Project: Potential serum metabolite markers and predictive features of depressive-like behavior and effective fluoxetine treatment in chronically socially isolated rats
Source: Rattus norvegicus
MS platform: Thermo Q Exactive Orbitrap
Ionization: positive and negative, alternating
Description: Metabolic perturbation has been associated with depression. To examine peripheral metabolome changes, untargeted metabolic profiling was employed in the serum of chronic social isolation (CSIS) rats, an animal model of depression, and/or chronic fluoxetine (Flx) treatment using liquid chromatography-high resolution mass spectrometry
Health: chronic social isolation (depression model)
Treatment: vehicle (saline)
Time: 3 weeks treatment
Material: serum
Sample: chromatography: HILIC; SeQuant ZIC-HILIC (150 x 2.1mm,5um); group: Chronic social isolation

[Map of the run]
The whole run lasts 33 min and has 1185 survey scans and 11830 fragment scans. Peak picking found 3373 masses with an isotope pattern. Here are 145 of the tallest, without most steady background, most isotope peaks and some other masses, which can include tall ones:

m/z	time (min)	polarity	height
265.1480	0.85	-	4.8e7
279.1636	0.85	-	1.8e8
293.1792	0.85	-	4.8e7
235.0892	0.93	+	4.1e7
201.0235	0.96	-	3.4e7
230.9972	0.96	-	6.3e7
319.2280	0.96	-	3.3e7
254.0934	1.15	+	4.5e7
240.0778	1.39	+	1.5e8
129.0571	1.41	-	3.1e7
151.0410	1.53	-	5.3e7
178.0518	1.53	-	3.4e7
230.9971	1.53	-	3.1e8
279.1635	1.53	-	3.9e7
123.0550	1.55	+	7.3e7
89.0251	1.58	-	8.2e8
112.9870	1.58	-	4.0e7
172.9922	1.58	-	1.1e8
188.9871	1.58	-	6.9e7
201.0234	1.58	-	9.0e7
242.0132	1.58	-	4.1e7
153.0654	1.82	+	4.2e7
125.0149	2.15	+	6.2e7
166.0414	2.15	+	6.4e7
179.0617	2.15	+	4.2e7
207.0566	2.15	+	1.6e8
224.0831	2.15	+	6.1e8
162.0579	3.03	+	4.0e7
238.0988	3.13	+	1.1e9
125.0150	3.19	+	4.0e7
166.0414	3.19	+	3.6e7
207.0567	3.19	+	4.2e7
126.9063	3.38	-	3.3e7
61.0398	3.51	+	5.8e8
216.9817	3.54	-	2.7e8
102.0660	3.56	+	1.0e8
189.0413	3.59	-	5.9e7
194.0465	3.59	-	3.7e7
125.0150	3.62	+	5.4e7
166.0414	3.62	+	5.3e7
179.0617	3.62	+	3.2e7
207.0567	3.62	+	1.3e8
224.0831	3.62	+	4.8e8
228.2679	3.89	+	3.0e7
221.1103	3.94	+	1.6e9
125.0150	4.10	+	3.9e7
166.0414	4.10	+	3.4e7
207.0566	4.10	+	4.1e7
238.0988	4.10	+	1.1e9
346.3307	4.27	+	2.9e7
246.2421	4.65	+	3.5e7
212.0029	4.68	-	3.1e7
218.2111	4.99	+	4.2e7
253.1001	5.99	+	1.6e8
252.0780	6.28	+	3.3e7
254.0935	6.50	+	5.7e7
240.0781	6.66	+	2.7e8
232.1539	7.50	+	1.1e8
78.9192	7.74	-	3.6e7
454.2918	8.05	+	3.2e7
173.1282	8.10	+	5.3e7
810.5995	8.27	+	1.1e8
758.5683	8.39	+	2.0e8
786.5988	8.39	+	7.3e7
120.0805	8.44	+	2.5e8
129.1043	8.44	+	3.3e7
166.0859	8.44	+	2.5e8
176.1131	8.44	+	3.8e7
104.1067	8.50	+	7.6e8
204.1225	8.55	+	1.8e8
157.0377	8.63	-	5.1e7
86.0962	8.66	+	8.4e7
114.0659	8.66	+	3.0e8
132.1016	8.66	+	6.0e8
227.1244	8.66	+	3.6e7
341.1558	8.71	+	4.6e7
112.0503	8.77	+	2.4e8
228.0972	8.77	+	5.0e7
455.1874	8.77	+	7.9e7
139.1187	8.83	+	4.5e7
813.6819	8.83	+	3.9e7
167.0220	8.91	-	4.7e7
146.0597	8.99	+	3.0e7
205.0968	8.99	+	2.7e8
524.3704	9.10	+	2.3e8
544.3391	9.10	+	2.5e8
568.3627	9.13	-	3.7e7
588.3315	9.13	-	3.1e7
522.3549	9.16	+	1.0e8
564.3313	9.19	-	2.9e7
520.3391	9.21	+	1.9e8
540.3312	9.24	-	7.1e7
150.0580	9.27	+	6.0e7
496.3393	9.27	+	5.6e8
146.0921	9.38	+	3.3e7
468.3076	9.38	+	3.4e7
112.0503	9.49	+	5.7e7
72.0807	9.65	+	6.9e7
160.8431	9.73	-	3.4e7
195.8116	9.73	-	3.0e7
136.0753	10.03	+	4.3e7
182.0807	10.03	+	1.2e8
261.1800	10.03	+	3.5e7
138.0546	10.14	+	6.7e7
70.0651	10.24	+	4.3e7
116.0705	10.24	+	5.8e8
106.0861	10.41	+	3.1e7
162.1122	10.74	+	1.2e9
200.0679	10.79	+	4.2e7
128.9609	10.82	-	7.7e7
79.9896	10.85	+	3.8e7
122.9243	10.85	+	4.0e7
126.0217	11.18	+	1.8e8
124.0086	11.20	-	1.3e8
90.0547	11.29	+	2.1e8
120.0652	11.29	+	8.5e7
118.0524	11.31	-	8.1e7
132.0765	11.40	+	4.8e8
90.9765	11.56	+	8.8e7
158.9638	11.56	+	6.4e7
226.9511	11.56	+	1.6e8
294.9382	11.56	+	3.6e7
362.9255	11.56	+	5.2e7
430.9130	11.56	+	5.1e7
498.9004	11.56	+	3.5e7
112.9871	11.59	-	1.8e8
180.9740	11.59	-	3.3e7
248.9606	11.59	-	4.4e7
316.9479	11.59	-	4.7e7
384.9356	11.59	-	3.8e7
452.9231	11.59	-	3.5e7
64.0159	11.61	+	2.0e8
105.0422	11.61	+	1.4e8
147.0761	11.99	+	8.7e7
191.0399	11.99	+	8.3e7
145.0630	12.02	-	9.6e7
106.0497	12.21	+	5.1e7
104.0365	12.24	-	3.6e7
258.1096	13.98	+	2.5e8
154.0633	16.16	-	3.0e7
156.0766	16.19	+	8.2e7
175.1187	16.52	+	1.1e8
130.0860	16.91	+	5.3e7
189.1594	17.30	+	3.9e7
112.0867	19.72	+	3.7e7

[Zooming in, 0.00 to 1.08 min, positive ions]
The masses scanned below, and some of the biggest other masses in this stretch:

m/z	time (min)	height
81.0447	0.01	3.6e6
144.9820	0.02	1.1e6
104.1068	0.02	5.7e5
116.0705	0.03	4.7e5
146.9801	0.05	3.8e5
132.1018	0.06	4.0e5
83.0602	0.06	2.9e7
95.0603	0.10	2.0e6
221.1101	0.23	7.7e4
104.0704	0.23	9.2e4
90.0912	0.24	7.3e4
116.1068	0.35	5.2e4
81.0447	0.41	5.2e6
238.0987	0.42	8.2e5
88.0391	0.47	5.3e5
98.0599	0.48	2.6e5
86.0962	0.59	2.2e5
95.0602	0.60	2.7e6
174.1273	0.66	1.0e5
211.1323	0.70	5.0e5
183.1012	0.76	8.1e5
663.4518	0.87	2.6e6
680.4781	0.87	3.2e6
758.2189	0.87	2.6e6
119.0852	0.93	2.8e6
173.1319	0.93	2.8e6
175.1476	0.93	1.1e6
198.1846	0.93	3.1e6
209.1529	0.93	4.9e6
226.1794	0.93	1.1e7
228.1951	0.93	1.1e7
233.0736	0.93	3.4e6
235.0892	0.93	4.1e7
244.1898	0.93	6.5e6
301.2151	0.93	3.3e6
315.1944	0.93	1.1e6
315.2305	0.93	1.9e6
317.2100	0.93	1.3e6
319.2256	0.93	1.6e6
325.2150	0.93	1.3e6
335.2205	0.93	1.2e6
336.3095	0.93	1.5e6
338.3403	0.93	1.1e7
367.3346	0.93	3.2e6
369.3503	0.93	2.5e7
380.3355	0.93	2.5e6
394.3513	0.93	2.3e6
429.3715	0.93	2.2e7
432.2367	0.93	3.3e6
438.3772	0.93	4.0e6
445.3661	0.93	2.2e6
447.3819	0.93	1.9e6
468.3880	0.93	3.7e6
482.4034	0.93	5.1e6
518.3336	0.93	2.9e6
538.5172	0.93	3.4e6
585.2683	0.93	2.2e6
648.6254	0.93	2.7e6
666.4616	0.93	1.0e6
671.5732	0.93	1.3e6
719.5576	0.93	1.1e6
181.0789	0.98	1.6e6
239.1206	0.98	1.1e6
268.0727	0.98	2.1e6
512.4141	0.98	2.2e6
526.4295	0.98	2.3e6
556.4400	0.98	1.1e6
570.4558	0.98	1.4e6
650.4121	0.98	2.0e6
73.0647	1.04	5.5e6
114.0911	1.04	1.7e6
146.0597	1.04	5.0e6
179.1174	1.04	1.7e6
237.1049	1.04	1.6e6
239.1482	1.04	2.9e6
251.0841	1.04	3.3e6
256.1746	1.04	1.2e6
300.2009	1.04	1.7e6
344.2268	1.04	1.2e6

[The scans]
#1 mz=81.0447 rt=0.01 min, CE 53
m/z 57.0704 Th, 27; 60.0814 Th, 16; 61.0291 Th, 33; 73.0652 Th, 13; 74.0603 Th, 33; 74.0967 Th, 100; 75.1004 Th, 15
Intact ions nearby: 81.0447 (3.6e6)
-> Composition C4H5N2+; not identified further. This scan alone may not settle the call. Much of the strong signal is not assigned to this ion.

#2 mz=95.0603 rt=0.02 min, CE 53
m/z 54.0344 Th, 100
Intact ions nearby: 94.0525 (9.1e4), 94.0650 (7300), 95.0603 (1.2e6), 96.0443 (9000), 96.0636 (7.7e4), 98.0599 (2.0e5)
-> Composition C5H7N2+; not identified further.
Peak assignments:
54.0344: C3H4N+ loss of C2H3N

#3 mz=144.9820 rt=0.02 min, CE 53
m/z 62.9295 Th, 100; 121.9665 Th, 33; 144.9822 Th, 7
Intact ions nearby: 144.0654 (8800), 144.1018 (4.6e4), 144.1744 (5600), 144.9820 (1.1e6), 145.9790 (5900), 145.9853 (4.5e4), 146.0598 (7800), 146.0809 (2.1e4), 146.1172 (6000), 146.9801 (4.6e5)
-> Likely inorganic or metal-containing ion.

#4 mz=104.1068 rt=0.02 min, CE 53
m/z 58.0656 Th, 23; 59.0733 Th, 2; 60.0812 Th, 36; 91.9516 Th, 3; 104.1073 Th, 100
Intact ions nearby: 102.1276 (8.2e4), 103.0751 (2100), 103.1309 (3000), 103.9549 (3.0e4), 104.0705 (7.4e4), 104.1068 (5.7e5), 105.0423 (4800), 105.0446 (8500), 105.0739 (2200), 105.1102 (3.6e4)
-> Tentatively Choline, C[N+](C)(C)CCO or a related isomer (C5H14NO, [M]+). Likely class: Organonitrogen compounds.
Peak assignments:
58.0656: C3H8N+ loss of C2H6O
60.0812: C3H10N+ loss of C2H4O
104.1073: C5H14NO+ precursor
Chance of each structure for C5H14NO [M]+:
Choline, C[N+](C)(C)CCO 0.47
none of these 0.53

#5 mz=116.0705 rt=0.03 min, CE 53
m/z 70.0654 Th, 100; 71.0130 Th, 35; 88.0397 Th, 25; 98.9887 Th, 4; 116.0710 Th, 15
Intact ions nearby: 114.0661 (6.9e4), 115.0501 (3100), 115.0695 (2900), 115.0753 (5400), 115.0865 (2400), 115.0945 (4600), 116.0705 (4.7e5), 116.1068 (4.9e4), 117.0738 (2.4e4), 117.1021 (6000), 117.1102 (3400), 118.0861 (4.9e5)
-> Likely formula C5H9NO2 ([M+H]+, ion C5H10NO2+).
Peak assignments:
70.0654: C4H8N+ loss of CH2O2
71.0130: C3H3O2+ loss of C2H7N
88.0397: C3H6NO2+ loss of C2H4
116.0710: C5H10NO2+ precursor
Chance of each structure for C5H9NO2 [M+H]+:
Proline, O=C(O)C1CCCN1 0.41
none of these 0.59

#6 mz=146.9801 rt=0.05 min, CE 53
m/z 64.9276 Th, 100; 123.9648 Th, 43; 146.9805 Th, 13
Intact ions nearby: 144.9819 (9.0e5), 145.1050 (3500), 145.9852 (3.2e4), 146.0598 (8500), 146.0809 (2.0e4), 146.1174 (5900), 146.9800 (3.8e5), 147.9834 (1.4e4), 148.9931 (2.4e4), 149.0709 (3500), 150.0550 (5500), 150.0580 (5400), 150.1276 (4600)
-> Likely inorganic or metal-containing ion. This scan alone may not settle the call.

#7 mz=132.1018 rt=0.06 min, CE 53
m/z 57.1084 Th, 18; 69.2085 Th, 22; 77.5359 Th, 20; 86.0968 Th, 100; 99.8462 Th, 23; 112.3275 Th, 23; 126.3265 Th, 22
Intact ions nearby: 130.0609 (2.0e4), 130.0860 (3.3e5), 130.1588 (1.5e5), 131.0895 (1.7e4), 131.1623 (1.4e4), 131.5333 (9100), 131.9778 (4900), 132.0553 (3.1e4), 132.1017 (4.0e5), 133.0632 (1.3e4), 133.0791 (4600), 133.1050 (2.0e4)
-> Composition C6H14NO2+; not identified further. This scan alone may not settle the call. Much of the strong signal is not assigned to this ion.

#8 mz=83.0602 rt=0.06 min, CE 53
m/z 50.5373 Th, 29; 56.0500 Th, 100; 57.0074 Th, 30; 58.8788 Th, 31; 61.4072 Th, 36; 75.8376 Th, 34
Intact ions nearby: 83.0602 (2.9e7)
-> Likely formula C4H6N2 ([M+H]+, ion C4H7N2+). Much of the strong signal is not assigned to this ion.

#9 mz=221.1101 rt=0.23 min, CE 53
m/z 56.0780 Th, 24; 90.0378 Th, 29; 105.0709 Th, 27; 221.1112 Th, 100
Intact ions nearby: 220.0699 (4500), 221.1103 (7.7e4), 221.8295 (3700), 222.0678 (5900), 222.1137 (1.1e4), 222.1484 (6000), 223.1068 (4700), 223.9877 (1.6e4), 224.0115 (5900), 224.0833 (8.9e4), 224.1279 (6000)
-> Xylazine, Cc1cccc(C)c1NC1=NCCCS1; C12H16N2S, [M+H]+. No standard was run. Likely class: Benzene and substituted derivatives.
Peak assignments:
90.0378: C3H8NS+ loss of C9H9N
105.0709: C8H9+ from *c1c(C)cccc1C
221.1112: C12H17N2S+ precursor
Chance of each structure for C12H16N2S [M+H]+:
Xylazine, Cc1cccc(C)c1NC1=NCCCS1 0.94
none of these 0.06

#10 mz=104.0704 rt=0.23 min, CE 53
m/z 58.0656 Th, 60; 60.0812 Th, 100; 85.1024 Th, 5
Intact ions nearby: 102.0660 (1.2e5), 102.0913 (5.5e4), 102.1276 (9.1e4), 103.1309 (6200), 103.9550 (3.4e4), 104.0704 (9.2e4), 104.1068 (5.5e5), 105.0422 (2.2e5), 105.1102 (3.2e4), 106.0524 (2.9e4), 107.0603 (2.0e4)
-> Likely formula C4H9NO2 ([M+H]+, ion C4H10NO2+).
Peak assignments:
58.0656: C3H8N+ loss of CH2O2
60.0812: C3H10N+ loss of CO2
Chance of each structure for C4H9NO2 [M+H]+:
N-Ethylglycine, CCNCC(=O)O 0.26
Dimethylglycine, CN(C)CC(=O)O 0.08
Methyl L-alaninate, COC(=O)C(C)N 0.04
none of these 0.62

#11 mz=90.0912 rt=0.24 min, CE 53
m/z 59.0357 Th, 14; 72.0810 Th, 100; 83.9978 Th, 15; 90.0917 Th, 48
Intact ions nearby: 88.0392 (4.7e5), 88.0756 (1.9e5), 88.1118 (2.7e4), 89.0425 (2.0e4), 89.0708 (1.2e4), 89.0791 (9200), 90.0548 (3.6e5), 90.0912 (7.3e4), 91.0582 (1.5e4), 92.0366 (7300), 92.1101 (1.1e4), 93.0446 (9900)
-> Likely formula C4H11NO ([M+H]+, ion C4H12NO+).
Peak assignments:
72.0810: C4H10N+ loss of H2O
90.0917: C4H12NO+ precursor
Chance of each structure for C4H11NO [M+H]+:
Dimethylethanolamine, CN(C)CCO 0.41
2-(ethylamino)ethanol, CCNCCO 0.14
1-hydroxypropan-2-yl(methanidyl)azanium, [CH2-][NH2+]C(C)CO 0.06
none of these 0.39

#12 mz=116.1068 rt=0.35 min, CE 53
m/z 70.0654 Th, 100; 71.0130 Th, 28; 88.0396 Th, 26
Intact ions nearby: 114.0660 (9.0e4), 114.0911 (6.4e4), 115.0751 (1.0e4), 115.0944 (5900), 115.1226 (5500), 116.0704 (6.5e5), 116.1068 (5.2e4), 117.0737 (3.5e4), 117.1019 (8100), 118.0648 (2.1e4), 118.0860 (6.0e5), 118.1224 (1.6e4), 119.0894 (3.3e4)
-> Composition C6H14NO+; not identified further.
Peak assignments:
70.0654: C4H8N+ loss of C2H6O

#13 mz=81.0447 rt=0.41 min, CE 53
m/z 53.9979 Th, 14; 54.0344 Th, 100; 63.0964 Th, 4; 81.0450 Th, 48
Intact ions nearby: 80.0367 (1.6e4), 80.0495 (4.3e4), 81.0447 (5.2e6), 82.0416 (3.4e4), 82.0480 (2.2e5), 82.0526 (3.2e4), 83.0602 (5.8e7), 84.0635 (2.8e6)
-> Likely formula C4H4N2 ([M+H]+, ion C4H5N2+).
Peak assignments:
54.0344: C3H4N+ loss of HCN
81.0450: C4H5N2+ precursor
Chance of each structure for C4H4N2 [M+H]+:
Pyrimidine, c1cncnc1 0.37
Pyrazine, c1cnccn1 0.25
Pyridazine, c1ccnnc1 0.08
none of these 0.30

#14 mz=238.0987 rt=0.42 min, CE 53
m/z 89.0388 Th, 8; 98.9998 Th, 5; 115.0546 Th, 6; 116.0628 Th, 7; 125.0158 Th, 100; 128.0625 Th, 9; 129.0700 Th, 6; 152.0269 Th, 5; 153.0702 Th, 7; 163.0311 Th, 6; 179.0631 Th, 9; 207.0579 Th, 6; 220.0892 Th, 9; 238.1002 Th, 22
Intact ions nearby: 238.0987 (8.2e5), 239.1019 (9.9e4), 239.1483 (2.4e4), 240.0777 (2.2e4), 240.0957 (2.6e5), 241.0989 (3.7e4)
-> Level 3: C13H16ClNO | [M+H]+ | Ketamine or isomer | CNC1(c2ccccc2Cl)CCCCC1=O. Compound class: Benzenoids / Benzene and substituted derivatives.
Peak assignments:
89.0388: C7H5+ loss of C6H12ClNO
98.9998: C5H4Cl+ loss of C8H13NO
115.0546: C9H7+ loss of C4H10ClNO
125.0158: C7H6Cl+ loss of C6H11NO
129.0700: C10H9+ loss of C3H8ClNO
152.0269: C8H7ClN+ loss of C5H10O
163.0311: C10H8Cl+ loss of C3H9NO
238.1002: C13H17ClNO+ precursor

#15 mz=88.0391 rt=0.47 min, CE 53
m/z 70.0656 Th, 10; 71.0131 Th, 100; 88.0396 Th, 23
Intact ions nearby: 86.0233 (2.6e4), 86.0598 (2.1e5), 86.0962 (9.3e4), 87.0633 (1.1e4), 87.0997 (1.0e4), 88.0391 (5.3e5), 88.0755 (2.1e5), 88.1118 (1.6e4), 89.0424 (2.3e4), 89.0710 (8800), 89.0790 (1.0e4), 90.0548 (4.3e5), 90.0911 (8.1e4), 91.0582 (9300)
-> Composition C3H6NO2+; not identified further.
Peak assignments:
71.0131: C3H3O2+ loss of NH3
88.0396: C3H6NO2+ precursor

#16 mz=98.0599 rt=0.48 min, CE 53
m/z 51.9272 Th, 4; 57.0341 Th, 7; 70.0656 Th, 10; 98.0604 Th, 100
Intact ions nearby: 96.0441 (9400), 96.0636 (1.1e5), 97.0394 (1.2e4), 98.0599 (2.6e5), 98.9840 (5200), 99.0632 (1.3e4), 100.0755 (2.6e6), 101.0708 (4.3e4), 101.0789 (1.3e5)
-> Composition C5H8NO+; not identified further.
Peak assignments:
57.0341: C3H5O+ loss of C2H3N
70.0656: C4H8N+ loss of CO
98.0604: C5H8NO+ precursor

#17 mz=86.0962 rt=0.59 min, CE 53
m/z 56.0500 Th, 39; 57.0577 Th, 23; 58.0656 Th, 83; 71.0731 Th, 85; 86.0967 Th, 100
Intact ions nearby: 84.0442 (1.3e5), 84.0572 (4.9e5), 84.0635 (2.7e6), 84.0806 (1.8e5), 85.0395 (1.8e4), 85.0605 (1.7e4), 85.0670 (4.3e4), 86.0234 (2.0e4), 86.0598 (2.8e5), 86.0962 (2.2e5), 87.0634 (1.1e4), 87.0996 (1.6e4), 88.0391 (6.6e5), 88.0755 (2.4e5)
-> Composition C5H12N+; not identified further. Likely class: Organonitrogen compounds.
Peak assignments:
56.0500: C3H6N+ loss of C2H6
58.0656: C3H8N+ loss of C2H4
86.0967: C5H12N+ precursor

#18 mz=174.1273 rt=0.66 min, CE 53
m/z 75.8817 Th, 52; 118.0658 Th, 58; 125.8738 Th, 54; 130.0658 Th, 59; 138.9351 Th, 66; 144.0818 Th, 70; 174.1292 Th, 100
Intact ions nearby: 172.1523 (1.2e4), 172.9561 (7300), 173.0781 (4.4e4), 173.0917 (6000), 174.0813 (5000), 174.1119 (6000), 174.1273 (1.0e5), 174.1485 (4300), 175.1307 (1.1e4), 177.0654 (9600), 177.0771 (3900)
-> Likely formula C12H15N ([M+H]+, ion C12H16N+).
Peak assignments:
118.0658: C8H8N+ loss of C4H8
130.0658: C9H8N+ loss of C3H8
144.0818: C10H10N+ loss of C2H6
174.1292: C12H16N+ precursor
Chance of each structure for C12H15N [M+H]+:
2,2,4-Trimethyl-1,2-dihydroquinoline, CC1=CC(C)(C)Nc2ccccc21 0.47
3-ethyl-2,3-dihydro-1H-1-benzazepine, CCC1C=Cc2ccccc2NC1 0.10
1-methyl-2-propylindolizine, CCCc1cn2ccccc2c1C 0.05
none of these 0.38

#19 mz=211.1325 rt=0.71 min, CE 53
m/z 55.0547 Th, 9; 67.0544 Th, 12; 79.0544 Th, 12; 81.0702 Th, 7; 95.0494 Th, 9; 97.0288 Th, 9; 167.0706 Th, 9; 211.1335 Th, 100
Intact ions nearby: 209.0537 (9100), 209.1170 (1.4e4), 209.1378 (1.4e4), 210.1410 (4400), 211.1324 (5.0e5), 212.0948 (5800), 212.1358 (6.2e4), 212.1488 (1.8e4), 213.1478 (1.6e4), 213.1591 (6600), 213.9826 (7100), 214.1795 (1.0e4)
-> Likely formula C12H18O3 ([M+H]+, ion C12H19O3+). Likely class: Pyrans.
Peak assignments:
55.0547: C4H7+ loss of C8H12O3
67.0544: C5H7+ loss of C7H12O3
79.0544: C6H7+ loss of C6H12O3
81.0702: C6H9+ loss of C6H10O3
95.0494: C6H7O+ loss of C6H12O2
97.0288: C5H5O2+ loss of C7H14O
167.0706: C9H11O3+ loss of C3H8
211.1335: C12H19O3+ precursor
Chance of each structure for C12H18O3 [M+H]+:
3-ethyl-4-hydroxy-6-(3-methylbutyl)pyran-2-one, CCc1c(O)cc(CCC(C)C)oc1=O 0.07
4-hydroxy-3-(2-methylpropyl)-6-propan-2-ylpyran-2-one, CC(C)Cc1c(O)cc(C(C)C)oc1=O 0.06
CCCc1c(O)cc(C(C)CC)oc1=O (in silico) 0.04
none of these 0.83

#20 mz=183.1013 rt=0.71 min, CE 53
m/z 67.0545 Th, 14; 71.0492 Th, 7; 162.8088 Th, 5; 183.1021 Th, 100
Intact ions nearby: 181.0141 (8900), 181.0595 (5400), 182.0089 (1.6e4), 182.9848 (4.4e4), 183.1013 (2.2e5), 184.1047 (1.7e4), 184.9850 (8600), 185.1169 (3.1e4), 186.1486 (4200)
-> Composition C10H15O3+; not identified further.
Peak assignments:
67.0545: C5H7+ loss of C5H8O3
71.0492: C4H7O+ loss of C6H8O2
183.1021: C10H15O3+ precursor

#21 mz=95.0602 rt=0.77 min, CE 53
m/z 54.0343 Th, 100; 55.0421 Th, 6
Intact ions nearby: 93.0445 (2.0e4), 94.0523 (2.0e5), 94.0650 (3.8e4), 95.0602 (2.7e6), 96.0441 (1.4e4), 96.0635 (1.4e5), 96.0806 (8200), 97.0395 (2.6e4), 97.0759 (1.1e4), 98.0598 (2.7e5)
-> Composition C5H7N2+; not identified further.
Peak assignments:
54.0343: C3H4N+ loss of C2H3N

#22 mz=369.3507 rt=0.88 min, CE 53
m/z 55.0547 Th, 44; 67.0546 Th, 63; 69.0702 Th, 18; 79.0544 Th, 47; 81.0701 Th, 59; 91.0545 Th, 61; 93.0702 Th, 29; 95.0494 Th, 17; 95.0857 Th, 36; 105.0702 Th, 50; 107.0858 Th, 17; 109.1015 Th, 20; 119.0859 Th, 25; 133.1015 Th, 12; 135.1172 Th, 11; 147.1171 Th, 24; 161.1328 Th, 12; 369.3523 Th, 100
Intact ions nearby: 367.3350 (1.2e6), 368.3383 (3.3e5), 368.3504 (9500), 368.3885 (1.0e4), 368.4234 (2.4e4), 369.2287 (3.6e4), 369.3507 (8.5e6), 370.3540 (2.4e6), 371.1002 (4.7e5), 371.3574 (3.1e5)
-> Composition C27H45+; not identified further. Likely class: Steroids and steroid derivatives.
Peak assignments:
55.0547: C4H7+
67.0546: C5H7+
69.0702: C5H9+
79.0544: C6H7+
81.0701: C6H9+
91.0545: C7H7+
93.0702: C7H9+
95.0857: C7H11+
105.0702: C8H9+
107.0858: C8H11+
109.1015: C8H13+
119.0859: C9H11+
133.1015: C10H13+
135.1172: C10H15+
147.1171: C11H15+
161.1328: C12H17+
369.3523: C27H45+ precursor

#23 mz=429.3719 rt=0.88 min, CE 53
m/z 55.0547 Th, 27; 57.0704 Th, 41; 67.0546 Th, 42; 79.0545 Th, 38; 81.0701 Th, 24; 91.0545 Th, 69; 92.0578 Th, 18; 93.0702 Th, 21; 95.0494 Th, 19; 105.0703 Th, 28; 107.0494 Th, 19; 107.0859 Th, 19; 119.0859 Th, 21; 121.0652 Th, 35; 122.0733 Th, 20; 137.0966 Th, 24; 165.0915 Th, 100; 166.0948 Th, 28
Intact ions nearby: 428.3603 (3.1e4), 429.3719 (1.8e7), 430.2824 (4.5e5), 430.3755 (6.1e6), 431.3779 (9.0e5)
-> Composition C29H49O2+; not identified further.
Peak assignments:
55.0547: C4H7+
57.0704: C4H9+
67.0546: C5H7+
79.0545: C6H7+
81.0701: C6H9+
91.0545: C7H7+
93.0702: C7H9+
95.0494: C6H7O+
105.0703: C8H9+
107.0494: C7H7O+
107.0859: C8H11+
119.0859: C9H11+
121.0652: C8H9O+
122.0733: C8H10O+•
137.0966: C9H13O+
165.0915: C10H13O2+

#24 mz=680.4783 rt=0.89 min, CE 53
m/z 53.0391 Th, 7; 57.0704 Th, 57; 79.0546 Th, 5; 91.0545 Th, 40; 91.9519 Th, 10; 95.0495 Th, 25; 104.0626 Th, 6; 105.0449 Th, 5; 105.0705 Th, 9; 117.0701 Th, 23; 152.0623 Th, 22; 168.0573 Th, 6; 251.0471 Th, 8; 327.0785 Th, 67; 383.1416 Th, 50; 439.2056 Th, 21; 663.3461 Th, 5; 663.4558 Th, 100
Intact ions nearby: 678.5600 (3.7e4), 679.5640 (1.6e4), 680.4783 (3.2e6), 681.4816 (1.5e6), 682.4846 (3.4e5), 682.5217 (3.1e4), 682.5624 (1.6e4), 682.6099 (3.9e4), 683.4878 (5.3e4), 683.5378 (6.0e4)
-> Composition C42H67NO4P+; not identified further. Likely class: Organic phosphoric acids and derivatives.
Peak assignments:
53.0391: C4H5+
57.0704: C4H9+
79.0546: C6H7+
91.0545: C7H7+
95.0495: C6H7O+
105.0705: C8H9+
117.0701: C9H9+
251.0471: C12H12O4P+
327.0785: C18H16O4P+
383.1416: C22H24O4P+
439.2056: C26H32O4P+
663.4558: C42H64O4P+ loss of NH3

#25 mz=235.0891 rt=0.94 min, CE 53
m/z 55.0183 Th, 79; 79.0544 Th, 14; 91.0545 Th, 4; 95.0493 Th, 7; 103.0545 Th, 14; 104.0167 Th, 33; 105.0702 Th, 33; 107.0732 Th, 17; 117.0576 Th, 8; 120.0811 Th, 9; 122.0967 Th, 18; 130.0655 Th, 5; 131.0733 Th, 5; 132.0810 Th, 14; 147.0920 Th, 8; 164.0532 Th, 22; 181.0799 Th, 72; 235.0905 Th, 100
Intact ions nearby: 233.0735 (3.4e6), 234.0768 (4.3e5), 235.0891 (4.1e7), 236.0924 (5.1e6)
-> Likely formula C12H14N2OS ([M+H]+, ion C12H15N2OS+).
Peak assignments:
55.0183: C3H3O+ loss of C9H12N2S
79.0544: C6H7+ loss of C6H8N2OS
91.0545: C7H7+ loss of C5H8N2OS
95.0493: C6H7O+ loss of C6H8N2S
103.0545: C8H7+ loss of C4H8N2OS
104.0167: C3H6NOS+ loss of C9H9N
105.0702: C8H9+ loss of C4H6N2OS
107.0732: C7H9N+•
120.0811: C8H10N+ loss of C4H5NOS
122.0967: C8H12N+ loss of C4H3NOS
130.0655: C9H8N+ loss of C3H7NOS
132.0810: C9H10N+ loss of C3H5NOS
147.0920: C9H11N2+ loss of C3H4OS
164.0532: C9H10NS+ loss of C3H5NO
181.0799: C9H13N2S+ loss of C3H2O
235.0905: C12H15N2OS+ precursor
Chance of each structure for C12H14N2OS [M+H]+:
2-(2,6-dimethylphenyl)imino-1,3-thiazinan-4-one, Cc1cccc(C)c1N=C1NC(=O)CCS1 0.49
2-(2,4-dimethylphenyl)imino-1,3-thiazinan-4-one, Cc1ccc(N=C2NC(=O)CCS2)c(C)c1 0.13
none of these 0.38

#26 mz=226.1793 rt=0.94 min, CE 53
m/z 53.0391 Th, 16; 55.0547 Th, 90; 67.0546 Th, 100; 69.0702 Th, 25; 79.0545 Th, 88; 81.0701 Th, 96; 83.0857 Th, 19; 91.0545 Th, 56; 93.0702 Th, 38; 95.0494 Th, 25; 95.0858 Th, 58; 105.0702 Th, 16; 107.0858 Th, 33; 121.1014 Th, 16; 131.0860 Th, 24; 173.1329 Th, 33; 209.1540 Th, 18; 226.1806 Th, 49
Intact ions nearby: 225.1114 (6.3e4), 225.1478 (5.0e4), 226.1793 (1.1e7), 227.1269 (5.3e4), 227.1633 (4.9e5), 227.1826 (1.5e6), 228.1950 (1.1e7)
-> Composition C13H24NO2+; not identified further.
Peak assignments:
53.0391: C4H5+ loss of C9H19NO2
55.0547: C4H7+ loss of C9H17NO2
67.0546: C5H7+ loss of C8H17NO2
69.0702: C5H9+ loss of C8H15NO2
79.0545: C6H7+ loss of C7H17NO2
81.0701: C6H9+ loss of C7H15NO2
83.0857: C6H11+ loss of C7H13NO2
91.0545: C7H7+
93.0702: C7H9+ loss of C6H15NO2
95.0494: C6H7O+ loss of C7H17NO
95.0858: C7H11+ loss of C6H13NO2
105.0702: C8H9+
107.0858: C8H11+ loss of C5H13NO2
121.1014: C9H13+ loss of C4H11NO2
131.0860: C10H11+
173.1329: C13H17+ loss of 2 H2O + NH3
209.1540: C13H21O2+ loss of NH3
226.1806: C13H24NO2+ precursor

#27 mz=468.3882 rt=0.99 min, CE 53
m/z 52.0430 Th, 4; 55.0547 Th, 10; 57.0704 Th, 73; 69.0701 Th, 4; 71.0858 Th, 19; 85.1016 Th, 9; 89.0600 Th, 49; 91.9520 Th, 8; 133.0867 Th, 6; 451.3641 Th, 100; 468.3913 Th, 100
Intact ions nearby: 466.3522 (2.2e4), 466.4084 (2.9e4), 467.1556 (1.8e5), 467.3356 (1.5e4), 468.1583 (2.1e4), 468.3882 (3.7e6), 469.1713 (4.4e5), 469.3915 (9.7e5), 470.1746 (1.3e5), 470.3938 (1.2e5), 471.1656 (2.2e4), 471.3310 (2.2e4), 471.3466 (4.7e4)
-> Tentatively Hexaethylene glycol monododecyl ether, CCCCCCCCCCCCOCCOCCOCCOCCOCCOCCO or a related isomer (C24H50O7, [M+NH4]+).
Peak assignments:
55.0547: C4H7+
57.0704: C4H9+
69.0701: C5H9+
71.0858: C5H11+
85.1016: C6H13+
451.3641: C24H51O7+ loss of NH3
468.3913: C24H54NO7+ precursor

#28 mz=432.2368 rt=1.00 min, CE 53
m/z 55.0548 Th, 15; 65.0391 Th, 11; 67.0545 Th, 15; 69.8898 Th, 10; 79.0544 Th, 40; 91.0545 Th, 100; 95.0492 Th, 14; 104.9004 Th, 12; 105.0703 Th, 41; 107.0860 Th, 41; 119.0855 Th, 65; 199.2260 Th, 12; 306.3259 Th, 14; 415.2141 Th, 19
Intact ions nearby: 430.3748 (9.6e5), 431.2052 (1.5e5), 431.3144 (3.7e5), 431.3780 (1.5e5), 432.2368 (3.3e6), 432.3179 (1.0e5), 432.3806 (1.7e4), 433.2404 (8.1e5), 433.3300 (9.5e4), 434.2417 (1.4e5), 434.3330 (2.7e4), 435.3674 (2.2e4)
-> Ion formula probably C24H34NO6+.
Peak assignments:
55.0548: C4H7+
65.0391: C5H5+
67.0545: C5H7+
79.0544: C6H7+
91.0545: C7H7+
95.0492: C6H7O+
105.0703: C8H9+
107.0860: C8H11+
119.0855: C9H11+
415.2141: C24H31O6+ loss of NH3

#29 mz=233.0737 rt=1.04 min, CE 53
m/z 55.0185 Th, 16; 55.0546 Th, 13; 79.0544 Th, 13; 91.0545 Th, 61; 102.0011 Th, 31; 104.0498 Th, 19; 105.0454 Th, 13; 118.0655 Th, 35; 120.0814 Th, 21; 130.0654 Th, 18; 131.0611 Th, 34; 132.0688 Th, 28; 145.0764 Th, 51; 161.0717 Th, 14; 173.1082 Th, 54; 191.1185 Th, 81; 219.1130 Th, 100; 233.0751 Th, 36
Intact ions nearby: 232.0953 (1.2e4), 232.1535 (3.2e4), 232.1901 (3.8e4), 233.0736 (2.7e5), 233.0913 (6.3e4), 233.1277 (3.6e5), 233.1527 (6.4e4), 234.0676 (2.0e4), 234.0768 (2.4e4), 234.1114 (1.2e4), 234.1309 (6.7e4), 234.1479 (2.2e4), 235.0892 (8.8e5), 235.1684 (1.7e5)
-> Composition C12H13N2OS+; not identified further. This ion alone may not settle the call. The spectrum may be mixed.
Peak assignments:
55.0185: C3H3O+ loss of C9H10N2S
55.0546: C4H7+ loss of C8H6N2OS
79.0544: C6H7+ loss of C6H6N2OS
91.0545: C7H7+ loss of C5H6N2OS
102.0011: C3H4NOS+ loss of C9H9N
104.0498: C7H6N+ loss of C5H7NOS
105.0454: C6H5N2+ loss of C6H8OS
118.0655: C8H8N+ loss of C4H5NOS
120.0814: C8H10N+ loss of C4H3NOS
130.0654: C9H8N+ loss of C3H5NOS
131.0611: C8H7N2+ loss of C4H6OS
132.0688: C8H8N2+•
145.0764: C9H9N2+ loss of C3H4OS
161.0717: C9H9N2O+ loss of C3H4S
173.1082: C11H13N2+ loss of COS
233.0751: C12H13N2OS+ precursor

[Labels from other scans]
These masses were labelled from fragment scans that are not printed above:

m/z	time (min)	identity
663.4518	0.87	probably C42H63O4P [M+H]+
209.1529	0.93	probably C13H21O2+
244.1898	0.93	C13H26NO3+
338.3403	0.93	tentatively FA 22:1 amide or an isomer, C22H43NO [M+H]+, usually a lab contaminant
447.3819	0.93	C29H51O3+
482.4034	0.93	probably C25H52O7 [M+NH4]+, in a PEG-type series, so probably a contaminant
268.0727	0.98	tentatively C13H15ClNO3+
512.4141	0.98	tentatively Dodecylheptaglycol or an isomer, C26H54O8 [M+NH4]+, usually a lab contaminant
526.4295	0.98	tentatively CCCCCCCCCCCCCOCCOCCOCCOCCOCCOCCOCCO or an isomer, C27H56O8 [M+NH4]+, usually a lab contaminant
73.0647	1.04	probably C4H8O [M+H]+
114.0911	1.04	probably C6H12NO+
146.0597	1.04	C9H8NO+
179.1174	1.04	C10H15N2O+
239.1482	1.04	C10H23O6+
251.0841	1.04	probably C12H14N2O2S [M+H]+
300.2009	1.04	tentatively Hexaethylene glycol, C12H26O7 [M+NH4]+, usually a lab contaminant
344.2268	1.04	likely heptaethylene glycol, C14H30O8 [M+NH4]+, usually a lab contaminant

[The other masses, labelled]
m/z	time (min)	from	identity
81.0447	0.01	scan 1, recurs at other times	probably C4H5N2+ (the spectrum may be mixed) (perhaps background, or a peak's tail)
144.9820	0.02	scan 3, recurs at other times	probably an inorganic or metal-containing ion (perhaps background, or a peak's tail)
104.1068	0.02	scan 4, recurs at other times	tentatively Choline or an isomer, C5H14NO [M]+ (perhaps background, or a peak's tail)
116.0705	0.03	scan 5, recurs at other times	probably C5H9NO2 [M+H]+ (perhaps background, or a peak's tail)
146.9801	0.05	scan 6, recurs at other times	probably an inorganic or metal-containing ion (perhaps background, or a peak's tail)
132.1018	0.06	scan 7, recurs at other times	probably C6H14NO2+ (the spectrum may be mixed) (perhaps background, or a peak's tail)
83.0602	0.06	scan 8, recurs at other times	probably C4H6N2 [M+H]+ (the spectrum may be mixed) (perhaps background, or a peak's tail)
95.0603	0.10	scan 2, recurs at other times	C5H7N2+ (perhaps background, or a peak's tail)
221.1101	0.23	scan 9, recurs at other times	Xylazine, C12H16N2S [M+H]+ (perhaps background, or a peak's tail)
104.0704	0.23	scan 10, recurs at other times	probably C4H9NO2 [M+H]+ (perhaps background, or a peak's tail)
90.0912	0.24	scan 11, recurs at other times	probably C4H11NO [M+H]+ (perhaps background, or a peak's tail)
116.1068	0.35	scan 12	C6H14NO+
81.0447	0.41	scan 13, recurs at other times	probably C4H4N2 [M+H]+ (perhaps background, or a peak's tail)
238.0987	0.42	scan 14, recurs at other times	tentatively Ketamine or an isomer, C13H16ClNO [M+H]+ (perhaps background, or a peak's tail)
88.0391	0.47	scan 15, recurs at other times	C3H6NO2+ (perhaps background, or a peak's tail)
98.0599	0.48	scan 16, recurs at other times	C5H8NO+ (perhaps background, or a peak's tail)
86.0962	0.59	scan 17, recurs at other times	C5H12N+ (perhaps background, or a peak's tail)
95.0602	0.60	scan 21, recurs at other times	C5H7N2+ (perhaps background, or a peak's tail)
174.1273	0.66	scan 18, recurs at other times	probably C12H15N [M+H]+ (perhaps background, or a peak's tail)
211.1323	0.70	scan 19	probably C12H18O3 [M+H]+
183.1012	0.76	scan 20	C10H15O3+
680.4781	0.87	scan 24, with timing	probably [M+NH4]+ of the molecule that gives 663.4518 (C42H63O4P)
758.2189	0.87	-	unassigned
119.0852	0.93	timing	probably an in-source fragment of the molecule that gives 369.3503 (C27H45+)
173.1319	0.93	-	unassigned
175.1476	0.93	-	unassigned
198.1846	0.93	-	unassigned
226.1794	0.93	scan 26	C13H24NO2+
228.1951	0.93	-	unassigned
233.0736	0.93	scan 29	probably C12H13N2OS+ (the spectrum may be mixed)
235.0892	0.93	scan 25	probably C12H14N2OS [M+H]+
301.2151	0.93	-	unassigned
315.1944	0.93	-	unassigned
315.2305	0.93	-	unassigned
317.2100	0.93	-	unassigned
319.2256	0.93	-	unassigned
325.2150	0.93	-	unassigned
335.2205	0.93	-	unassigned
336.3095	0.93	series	probably an ethoxylated polymer, in a series with steps of C2H4O
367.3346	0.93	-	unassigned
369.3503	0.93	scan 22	C27H45+
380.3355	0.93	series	probably an ethoxylated polymer, in a series with steps of C2H4O
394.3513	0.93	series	probably an ethoxylated polymer, in a series with steps of C2H4O
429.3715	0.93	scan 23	C29H49O2+
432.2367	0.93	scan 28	tentatively C24H34NO6+
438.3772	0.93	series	probably an ethoxylated polymer, in a series with steps of C2H4O
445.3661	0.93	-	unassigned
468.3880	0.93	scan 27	tentatively Hexaethylene glycol monododecyl ether or an isomer, C24H50O7 [M+NH4]+, usually a lab contaminant
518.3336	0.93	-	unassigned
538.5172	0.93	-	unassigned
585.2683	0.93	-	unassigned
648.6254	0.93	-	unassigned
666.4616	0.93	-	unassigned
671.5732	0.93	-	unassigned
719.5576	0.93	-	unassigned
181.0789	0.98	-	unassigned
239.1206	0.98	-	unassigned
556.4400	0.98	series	probably an ethoxylated polymer, in a series with steps of C2H4O
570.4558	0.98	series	probably an ethoxylated polymer, in a series with steps of C2H4O
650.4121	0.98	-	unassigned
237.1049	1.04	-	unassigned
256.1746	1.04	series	probably an ethoxylated polymer, in a series with steps of C2H4O

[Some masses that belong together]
- At 0.87 min, 2 masses probably come from one molecule, C42H63O4P: 663.4518 [M+H]+ and 680.4781 [M+NH4]+.